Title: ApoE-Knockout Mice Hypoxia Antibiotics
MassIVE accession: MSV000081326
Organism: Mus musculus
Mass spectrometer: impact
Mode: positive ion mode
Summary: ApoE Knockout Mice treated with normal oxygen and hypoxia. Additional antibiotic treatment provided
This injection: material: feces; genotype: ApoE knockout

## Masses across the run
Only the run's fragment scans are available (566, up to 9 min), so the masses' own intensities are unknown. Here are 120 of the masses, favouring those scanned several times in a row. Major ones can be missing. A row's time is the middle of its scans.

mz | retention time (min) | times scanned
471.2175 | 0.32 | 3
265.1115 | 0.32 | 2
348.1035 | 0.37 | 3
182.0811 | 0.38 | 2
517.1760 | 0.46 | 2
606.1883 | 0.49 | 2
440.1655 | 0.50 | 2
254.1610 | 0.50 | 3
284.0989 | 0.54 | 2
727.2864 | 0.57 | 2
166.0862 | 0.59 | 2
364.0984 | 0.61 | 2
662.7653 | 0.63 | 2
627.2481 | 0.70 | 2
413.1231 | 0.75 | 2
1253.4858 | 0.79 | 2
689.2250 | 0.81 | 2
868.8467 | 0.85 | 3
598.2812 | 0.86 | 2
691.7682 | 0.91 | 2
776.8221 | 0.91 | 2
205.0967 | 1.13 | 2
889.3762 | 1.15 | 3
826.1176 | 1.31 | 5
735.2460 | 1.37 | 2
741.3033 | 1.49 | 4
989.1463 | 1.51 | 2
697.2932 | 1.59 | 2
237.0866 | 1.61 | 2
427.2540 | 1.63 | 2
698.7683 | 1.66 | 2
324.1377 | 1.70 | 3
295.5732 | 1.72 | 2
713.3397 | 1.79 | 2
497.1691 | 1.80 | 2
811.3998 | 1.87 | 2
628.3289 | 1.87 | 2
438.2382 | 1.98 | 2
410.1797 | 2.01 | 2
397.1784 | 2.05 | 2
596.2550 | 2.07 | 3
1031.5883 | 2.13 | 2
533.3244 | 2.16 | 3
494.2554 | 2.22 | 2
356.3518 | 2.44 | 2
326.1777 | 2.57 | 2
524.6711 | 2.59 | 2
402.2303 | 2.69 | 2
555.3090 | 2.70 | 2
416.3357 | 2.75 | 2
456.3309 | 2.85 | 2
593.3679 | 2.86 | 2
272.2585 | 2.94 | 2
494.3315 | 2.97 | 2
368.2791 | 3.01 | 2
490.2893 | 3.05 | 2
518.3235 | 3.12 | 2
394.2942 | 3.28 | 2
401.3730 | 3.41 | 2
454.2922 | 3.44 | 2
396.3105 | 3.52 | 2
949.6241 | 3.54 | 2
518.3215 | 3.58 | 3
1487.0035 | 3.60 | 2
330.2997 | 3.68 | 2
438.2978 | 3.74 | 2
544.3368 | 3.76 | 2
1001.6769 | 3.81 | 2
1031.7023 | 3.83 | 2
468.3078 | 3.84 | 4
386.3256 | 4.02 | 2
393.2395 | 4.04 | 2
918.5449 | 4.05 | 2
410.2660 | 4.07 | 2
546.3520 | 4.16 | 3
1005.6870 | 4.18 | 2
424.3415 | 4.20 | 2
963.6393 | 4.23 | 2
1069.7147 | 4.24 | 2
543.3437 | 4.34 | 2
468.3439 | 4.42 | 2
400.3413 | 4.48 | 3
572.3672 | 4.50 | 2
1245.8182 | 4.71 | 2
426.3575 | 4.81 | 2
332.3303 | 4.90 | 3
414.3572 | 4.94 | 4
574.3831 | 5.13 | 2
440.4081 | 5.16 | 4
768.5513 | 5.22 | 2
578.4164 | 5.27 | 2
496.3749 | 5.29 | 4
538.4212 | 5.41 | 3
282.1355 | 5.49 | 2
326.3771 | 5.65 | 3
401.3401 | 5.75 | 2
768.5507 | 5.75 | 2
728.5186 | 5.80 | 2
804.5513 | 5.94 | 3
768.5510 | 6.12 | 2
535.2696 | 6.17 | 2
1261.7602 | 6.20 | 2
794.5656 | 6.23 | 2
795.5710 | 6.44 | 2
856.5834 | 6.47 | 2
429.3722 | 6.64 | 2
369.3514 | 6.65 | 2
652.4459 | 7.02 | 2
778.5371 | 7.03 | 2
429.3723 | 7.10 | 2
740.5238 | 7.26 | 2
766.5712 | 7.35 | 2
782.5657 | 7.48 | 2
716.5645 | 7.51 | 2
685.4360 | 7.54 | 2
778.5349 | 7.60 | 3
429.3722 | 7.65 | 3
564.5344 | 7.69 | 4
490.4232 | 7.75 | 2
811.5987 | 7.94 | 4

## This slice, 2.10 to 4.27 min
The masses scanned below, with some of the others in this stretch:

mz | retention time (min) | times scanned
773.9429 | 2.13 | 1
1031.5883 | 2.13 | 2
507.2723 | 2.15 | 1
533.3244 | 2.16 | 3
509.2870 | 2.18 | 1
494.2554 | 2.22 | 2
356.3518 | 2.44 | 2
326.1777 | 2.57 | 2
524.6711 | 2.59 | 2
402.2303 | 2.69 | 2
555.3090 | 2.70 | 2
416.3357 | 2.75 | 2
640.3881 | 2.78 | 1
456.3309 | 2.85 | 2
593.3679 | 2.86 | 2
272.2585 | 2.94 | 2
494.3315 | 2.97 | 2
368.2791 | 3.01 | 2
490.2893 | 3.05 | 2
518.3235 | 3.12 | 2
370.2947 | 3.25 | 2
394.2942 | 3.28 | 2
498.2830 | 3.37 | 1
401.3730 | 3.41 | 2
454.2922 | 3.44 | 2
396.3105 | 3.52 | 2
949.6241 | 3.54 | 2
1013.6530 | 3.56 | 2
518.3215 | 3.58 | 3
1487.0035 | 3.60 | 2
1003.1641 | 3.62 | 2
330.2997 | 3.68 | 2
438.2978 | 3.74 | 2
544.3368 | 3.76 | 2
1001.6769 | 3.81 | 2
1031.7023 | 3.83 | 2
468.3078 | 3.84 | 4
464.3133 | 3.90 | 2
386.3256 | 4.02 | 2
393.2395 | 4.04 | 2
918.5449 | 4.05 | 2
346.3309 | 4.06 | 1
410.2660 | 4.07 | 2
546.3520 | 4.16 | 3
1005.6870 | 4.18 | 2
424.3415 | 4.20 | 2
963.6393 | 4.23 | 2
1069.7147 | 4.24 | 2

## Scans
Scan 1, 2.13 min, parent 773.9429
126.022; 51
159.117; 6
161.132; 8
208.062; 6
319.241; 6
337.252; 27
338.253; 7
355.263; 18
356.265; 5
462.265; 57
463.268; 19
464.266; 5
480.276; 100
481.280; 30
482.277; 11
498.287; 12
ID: Fragments with one fitting formula: 161.132 C12H17+, 159.117 C12H15+.

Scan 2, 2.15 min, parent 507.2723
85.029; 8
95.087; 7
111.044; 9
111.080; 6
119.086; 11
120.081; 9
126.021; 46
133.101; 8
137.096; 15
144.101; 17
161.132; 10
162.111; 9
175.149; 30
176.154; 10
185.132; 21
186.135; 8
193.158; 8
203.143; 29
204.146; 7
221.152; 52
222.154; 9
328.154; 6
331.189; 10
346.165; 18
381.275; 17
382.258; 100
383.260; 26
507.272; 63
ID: Ion formula probably C23H43N2O8S+.
Peaks:
  507.272 C23H43N2O8S+ (precursor)
  382.258 C21H36NO5+
  381.275 C21H37N2O4+
  331.189 C20H27O4+
  203.143 C14H19O+
  193.158 C13H21O+
  185.132 C14H17+
  175.149 C13H19+
  161.132 C12H17+
  144.101 C7H14NO2+
  137.096 C9H13O+
  133.101 C10H13+
  120.081 C8H10N+
  119.086 C9H11+
  111.080 C7H11O+
  111.044 C6H7O2+
  85.029 C4H5O2+

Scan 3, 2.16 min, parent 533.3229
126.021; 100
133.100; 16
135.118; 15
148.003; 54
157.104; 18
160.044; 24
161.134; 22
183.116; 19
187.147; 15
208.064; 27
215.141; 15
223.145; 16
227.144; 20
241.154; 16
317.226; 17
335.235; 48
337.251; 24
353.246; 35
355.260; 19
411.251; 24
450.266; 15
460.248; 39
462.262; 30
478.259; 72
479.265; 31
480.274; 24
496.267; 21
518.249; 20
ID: C26H49N2O7S+; most likely C26H45NO7S as [M+NH4]+. No structure assigned. Class: Steroids and steroid derivatives.
Possible structures for C26H45NO7S [M+NH4]+ (probability):
  taurohyocholic acid, CC(CCC(=O)NCCS(=O)(=O)O)C1CCC2C3C(O)C(O)C4CC(O)CCC4(C)C3CCC12C, p=14%
  CC(CCC(=O)NCCS(=O)(=O)O)C1CCC2C3(O)CCC4CC(O)CCC4(C)C3CC(O)C12C, p=8%
  CC(CCC(=O)NCCS(=O)(=O)O)C1CCC2C3C(O)CC4CC(O)CCC4(C)C3(O)CCC12C, p=4%
  CC(CCC(=O)NCCS(=O)(=O)O)C1CCC2(O)C3C(O)CC4CC(O)CCC4(C)C3CCC12C, p=4%
  Taurocholic acid, CC(CCC(=O)NCCS(=O)(=O)O)C1CCC2C3C(O)CC4CC(O)CCC4(C)C3CC(O)C12C, p=3%
  not listed, p=67%
Peaks:
  460.248 C23H40O7S+•
  450.266 C25H40NO4S+
  411.251 C18H39N2O6S+
  355.260 C19H35N2O4+
  317.226 C16H33N2O2S+
  241.154 C12H21N2O3+
  208.064 C7H14NO4S+
  183.116 C14H15+
  157.104 C9H17S+
  126.021 C2H8NO3S+

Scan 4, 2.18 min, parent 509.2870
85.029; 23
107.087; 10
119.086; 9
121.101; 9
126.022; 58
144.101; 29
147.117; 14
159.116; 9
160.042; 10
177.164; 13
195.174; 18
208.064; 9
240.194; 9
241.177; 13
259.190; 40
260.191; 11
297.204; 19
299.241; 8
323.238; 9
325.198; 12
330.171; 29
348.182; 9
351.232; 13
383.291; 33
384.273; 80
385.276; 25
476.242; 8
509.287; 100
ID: C23H45N2O8S+; most likely C23H44N2O8S as [M+H]+. No structure assigned.
Possible structures for C23H44N2O8S [M+H]+ (probability):
  C[N+](C)(C)CC(CC(=O)[O-])OC(=O)CCCCCCCCCCCCC(=O)NCCS(=O)(=O)O (in silico), p=22%
  not listed, p=78%
Peaks:
  509.287 C23H45N2O8S+ (precursor)
  384.273 C21H38NO5+
  383.291 C21H39N2O4+
  351.232 C16H35N2O4S+
  348.182 C16H30NO5S+
  323.238 C20H35OS+
  299.241 C18H35OS+
  297.204 C17H29O4+
  259.190 C14H27O4+
  240.194 C14H26NO2+
  208.064 C7H14NO4S+
  195.174 C13H23O+
  177.164 C13H21+
  160.042 C6H10NO2S+
  159.116 C12H15+
  147.117 C11H15+
  126.022 C2H8NO3S+
  121.101 C9H13+
  119.086 C9H11+
  85.029 C4H5O2+

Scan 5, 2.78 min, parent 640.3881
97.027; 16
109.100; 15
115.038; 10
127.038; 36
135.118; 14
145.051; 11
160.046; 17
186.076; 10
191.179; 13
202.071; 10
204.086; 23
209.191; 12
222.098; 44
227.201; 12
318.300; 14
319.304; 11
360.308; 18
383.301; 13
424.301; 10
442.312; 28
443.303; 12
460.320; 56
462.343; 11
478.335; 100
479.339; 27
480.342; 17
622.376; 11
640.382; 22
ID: Mass differences fit H2O to 622.376, C6H10O5 to 478.335. Fragments with one fitting formula: 115.038 C5H7O3+.

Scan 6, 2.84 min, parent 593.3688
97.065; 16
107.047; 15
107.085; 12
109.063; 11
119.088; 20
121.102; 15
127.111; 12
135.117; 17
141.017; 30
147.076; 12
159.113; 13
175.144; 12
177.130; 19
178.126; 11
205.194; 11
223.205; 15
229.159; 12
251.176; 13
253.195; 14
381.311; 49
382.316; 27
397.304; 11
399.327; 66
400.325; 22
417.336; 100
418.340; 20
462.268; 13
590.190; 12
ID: Ion formula probably C33H53O9+. This scan alone may not settle the call.

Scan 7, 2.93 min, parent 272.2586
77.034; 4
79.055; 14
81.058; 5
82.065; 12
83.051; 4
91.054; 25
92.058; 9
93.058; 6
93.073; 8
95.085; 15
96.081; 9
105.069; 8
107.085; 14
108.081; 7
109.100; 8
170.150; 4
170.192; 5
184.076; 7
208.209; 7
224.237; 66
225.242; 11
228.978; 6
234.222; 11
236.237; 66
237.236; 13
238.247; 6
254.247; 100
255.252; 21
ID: Tentatively the lipid SPB 16:1;O2 (C16H33NO2, [M+H]+).
Peaks:
  254.247 C16H32NO+ loss of H2O
  236.237 C16H30N+ loss of 2 H2O
  224.237 C15H30N+ loss of CH4O2
  108.081 C7H10N+
  107.085 C8H11+
  105.069 C8H9+
  96.081 C6H10N+
  95.085 C7H11+
  91.054 C7H7+
  82.065 C5H8N+

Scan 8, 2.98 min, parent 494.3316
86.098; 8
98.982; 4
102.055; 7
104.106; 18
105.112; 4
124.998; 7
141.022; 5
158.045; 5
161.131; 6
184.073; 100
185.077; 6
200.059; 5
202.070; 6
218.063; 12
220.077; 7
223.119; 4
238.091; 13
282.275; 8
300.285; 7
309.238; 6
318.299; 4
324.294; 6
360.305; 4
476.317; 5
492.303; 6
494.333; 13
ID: Fragments with one fitting formula: 104.106 C5H14NO+, 102.055 C4H8NO2+.

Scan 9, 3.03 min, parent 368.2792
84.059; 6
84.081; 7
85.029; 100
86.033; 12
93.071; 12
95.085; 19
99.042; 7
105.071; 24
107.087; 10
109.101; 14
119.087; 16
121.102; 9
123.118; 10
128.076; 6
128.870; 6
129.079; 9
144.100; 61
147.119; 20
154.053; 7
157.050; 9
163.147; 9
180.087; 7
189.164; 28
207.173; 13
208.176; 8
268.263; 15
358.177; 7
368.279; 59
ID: Ion formula C21H38NO4+; adduct and structure open. This scan alone may not settle the call.
Peaks:
  368.279 C21H38NO4+ (precursor)
  268.263 C17H34NO+
  207.173 C14H23O+
  189.164 C14H21+
  163.147 C12H19+
  157.050 C7H9O4+
  121.102 C9H13+
  109.101 C8H13+
  95.085 C7H11+
  85.029 C4H5O2+
  84.081 C5H10N+

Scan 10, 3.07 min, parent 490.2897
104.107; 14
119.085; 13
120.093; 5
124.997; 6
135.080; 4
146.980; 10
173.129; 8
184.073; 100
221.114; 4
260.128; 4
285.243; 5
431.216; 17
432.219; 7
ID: Ion formula probably C22H46NNaO7P+. Class: Glycerophospholipids.
Peaks:
  431.216 C19H37NaO7P+ loss of C3H9N
  285.243 C17H33O3+
  135.080 C9H11O+
  119.085 C9H11+
  104.107 C5H14NO+

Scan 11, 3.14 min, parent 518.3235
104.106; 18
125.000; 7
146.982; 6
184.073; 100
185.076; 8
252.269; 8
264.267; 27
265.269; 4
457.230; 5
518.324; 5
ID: Probably LPC 18:3, C26H48NO7P, as [M+H]+.
Peaks:
  518.324 C26H49NO7P+ (precursor)
  264.267 C18H34N+
  252.269 C17H34N+
  184.073 C5H15NO4P+
  125.000 C2H6O4P+
  104.106 C5H14NO+

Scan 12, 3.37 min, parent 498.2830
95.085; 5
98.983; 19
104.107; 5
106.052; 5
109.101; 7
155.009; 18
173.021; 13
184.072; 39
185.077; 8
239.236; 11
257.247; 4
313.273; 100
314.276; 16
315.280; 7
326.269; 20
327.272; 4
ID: Probably LPS 16:0, C22H44NO9P, as [M+H]+.
Peaks:
  326.269 C19H36NO3+
  313.273 C19H37O3+
  257.247 C16H33O2+
  239.236 C16H31O+
  184.072 C5H15NO4P+
  173.021 C3H10O6P+
  155.009 C3H8O5P+
  109.101 C8H13+
  104.107 C5H14NO+
  98.983 H4O4P+
  95.085 C7H11+

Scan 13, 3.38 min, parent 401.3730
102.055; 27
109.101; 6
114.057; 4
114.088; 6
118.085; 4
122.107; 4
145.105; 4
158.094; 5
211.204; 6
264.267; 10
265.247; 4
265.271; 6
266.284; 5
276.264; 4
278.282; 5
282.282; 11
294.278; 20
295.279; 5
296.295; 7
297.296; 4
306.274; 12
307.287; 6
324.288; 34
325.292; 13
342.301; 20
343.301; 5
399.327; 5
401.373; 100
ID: Ranked ion formulas (unconfirmed): C23H49N2O3+ 0.21. Mass differences fit C3H9N to 342.301. Fragments with one fitting formula: 109.101 C8H13+, 102.055 C4H8NO2+.

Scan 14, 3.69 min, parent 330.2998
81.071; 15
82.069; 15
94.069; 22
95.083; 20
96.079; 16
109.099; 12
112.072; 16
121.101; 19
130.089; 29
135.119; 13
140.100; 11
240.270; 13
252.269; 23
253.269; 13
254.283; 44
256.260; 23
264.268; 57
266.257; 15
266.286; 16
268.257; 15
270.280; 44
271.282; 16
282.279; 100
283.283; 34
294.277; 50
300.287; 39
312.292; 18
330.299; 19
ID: Ion formula probably C19H40NO3+. This scan alone may not settle the call.

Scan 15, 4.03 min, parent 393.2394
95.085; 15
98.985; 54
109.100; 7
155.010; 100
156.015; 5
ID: Ion formula C19H38O6P+; adduct and structure open.
Peaks:
  155.010 C3H8O5P+
  109.100 C8H13+
  98.985 H4O4P+
  95.085 C7H11+

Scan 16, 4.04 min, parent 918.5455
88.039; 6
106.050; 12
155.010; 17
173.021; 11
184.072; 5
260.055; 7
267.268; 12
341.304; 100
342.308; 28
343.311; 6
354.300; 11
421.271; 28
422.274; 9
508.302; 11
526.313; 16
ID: Fragments with one fitting formula: 106.050 C3H8NO3+, 88.039 C3H6NO2+.

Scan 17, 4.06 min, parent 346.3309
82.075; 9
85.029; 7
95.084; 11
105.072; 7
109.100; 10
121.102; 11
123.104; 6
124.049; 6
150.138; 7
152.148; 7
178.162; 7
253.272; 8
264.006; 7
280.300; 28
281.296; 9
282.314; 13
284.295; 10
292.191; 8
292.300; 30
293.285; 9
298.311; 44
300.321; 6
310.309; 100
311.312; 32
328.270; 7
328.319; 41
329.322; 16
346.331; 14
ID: C20H44NO3+; most likely C20H43NO3 as [M+H]+. No structure assigned.
Peaks:
  346.331 C20H44NO3+ (precursor)
  328.319 C20H42NO2+ loss of H2O
  310.309 C20H40NO+ loss of 2 H2O
  298.311 C19H40NO+ loss of CH4O2
  292.300 C20H38N+ loss of 3 H2O
  284.295 C18H38NO+ loss of C2H6O2
  282.314 C19H40N+ loss of CH2O2 + H2O
  280.300 C19H38N+
  109.100 C8H13+

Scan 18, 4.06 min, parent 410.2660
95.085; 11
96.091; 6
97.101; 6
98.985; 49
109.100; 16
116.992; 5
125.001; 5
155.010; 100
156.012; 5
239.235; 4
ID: Ion formula C19H41NO6P+; adduct and structure open.
Peaks:
  155.010 C3H8O5P+
  109.100 C8H13+
  98.985 H4O4P+
  97.101 C7H13+
  95.085 C7H11+

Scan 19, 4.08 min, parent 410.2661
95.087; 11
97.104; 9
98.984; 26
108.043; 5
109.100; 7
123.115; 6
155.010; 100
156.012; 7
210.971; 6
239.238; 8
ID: Ion formula probably C19H41NO6P+.
Possible structures for C19H37O6P [M+NH4]+ (probability):
  CPA(16:0/0:0), CCCCCCCCCCCCCCCC(=O)OCC1COP(=O)(O)O1, p=40%
  not listed, p=60%
Peaks:
  155.010 C3H8O5P+
  109.100 C8H13+
  98.984 H4O4P+

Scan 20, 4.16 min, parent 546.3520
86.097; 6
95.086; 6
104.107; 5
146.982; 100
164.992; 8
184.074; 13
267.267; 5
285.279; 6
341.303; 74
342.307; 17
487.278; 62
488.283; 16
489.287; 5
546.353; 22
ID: Probably LPC 18:0, C26H54NO7P, as [M+Na]+.
Peaks:
  546.353 C26H54NNaO7P+ (precursor)
  487.278 C23H45NaO7P+ loss of C3H9N
  341.303 C21H41O3+
  285.279 C18H37O2+
  267.267 C18H35O+
  164.992 C2H7NaO5P+
  146.982 C2H5NaO4P+
  104.107 C5H14NO+
  95.086 C7H11+
  86.097 C5H12N+

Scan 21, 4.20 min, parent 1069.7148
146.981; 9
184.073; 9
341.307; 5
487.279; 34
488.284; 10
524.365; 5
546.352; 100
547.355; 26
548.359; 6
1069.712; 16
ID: Comes out with scan 20, and the two masses fit one molecule, C26H54NO7P, as [M+Na]+ there and [2M+Na]+ here. That would make the ion C52H108N2NaO14P2+.

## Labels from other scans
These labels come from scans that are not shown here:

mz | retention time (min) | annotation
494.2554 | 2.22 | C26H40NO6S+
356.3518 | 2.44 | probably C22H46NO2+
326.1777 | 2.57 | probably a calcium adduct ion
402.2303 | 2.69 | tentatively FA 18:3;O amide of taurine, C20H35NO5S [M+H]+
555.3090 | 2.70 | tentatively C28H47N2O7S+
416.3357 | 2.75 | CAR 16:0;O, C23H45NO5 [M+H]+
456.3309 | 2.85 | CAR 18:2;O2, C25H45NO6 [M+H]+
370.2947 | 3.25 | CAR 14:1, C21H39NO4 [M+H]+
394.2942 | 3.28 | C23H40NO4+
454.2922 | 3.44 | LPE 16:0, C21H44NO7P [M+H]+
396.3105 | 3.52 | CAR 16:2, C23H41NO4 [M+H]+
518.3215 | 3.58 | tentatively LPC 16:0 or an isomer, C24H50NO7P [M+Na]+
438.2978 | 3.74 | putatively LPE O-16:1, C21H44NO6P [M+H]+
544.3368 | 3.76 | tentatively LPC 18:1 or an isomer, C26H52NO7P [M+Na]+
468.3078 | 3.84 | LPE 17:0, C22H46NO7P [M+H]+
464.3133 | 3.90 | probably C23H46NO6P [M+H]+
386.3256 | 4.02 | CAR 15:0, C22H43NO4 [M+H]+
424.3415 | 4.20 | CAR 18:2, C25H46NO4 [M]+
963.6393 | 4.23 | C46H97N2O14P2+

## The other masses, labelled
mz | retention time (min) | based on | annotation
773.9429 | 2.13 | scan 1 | unknown
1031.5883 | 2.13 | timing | probably [2M+H]+ of the molecule that gives 533.3244 (C26H45NO7S)
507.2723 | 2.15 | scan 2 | tentatively C23H43N2O8S+
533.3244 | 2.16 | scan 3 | probably C26H45NO7S [M+NH4]+
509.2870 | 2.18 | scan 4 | probably C23H44N2O8S [M+H]+
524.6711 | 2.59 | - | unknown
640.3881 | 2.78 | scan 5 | unknown
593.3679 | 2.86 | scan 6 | tentatively C33H53O9+
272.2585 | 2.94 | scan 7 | tentatively SPB 16:1;O2, C16H33NO2 [M+H]+
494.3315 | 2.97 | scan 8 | unknown
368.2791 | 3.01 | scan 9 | probably C21H38NO4+
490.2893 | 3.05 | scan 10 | tentatively C22H46NNaO7P+
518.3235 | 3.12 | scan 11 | likely LPC 18:3, C26H48NO7P [M+H]+
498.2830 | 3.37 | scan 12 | likely LPS 16:0, C22H44NO9P [M+H]+
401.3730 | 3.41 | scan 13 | unknown
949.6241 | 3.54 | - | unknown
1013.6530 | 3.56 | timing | probably [2M+Na]+ of the molecule that gives 518.3215 (tentatively LPC 16:0 or an isomer)
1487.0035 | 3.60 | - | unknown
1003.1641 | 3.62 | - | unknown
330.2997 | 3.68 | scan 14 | tentatively C19H40NO3+
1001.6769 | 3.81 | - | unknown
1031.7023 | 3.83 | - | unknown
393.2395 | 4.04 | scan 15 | C19H38O6P+
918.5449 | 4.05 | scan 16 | unknown
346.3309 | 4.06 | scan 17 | probably C20H43NO3 [M+H]+
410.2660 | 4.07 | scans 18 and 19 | C19H41NO6P+
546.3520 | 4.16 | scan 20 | likely LPC 18:0, C26H54NO7P [M+Na]+
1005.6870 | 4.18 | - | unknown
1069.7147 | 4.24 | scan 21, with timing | probably [2M+Na]+ of the molecule that gives 546.3520 (likely LPC 18:0)

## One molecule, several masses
- At 2.16 min, 2 masses probably come from one molecule, C26H45NO7S: 533.3244 [M+NH4]+ and 1031.5883 [2M+H]+.
- At 3.58 min, 2 masses probably come from one molecule, tentatively LPC 16:0 or an isomer (C24H50NO7P): 518.3215 [M+Na]+ and 1013.6530 [2M+Na]+.
- At 4.16 min, 2 masses probably come from one molecule, likely LPC 18:0 (C26H54NO7P): 546.3520 [M+Na]+ and 1069.7147 [2M+Na]+.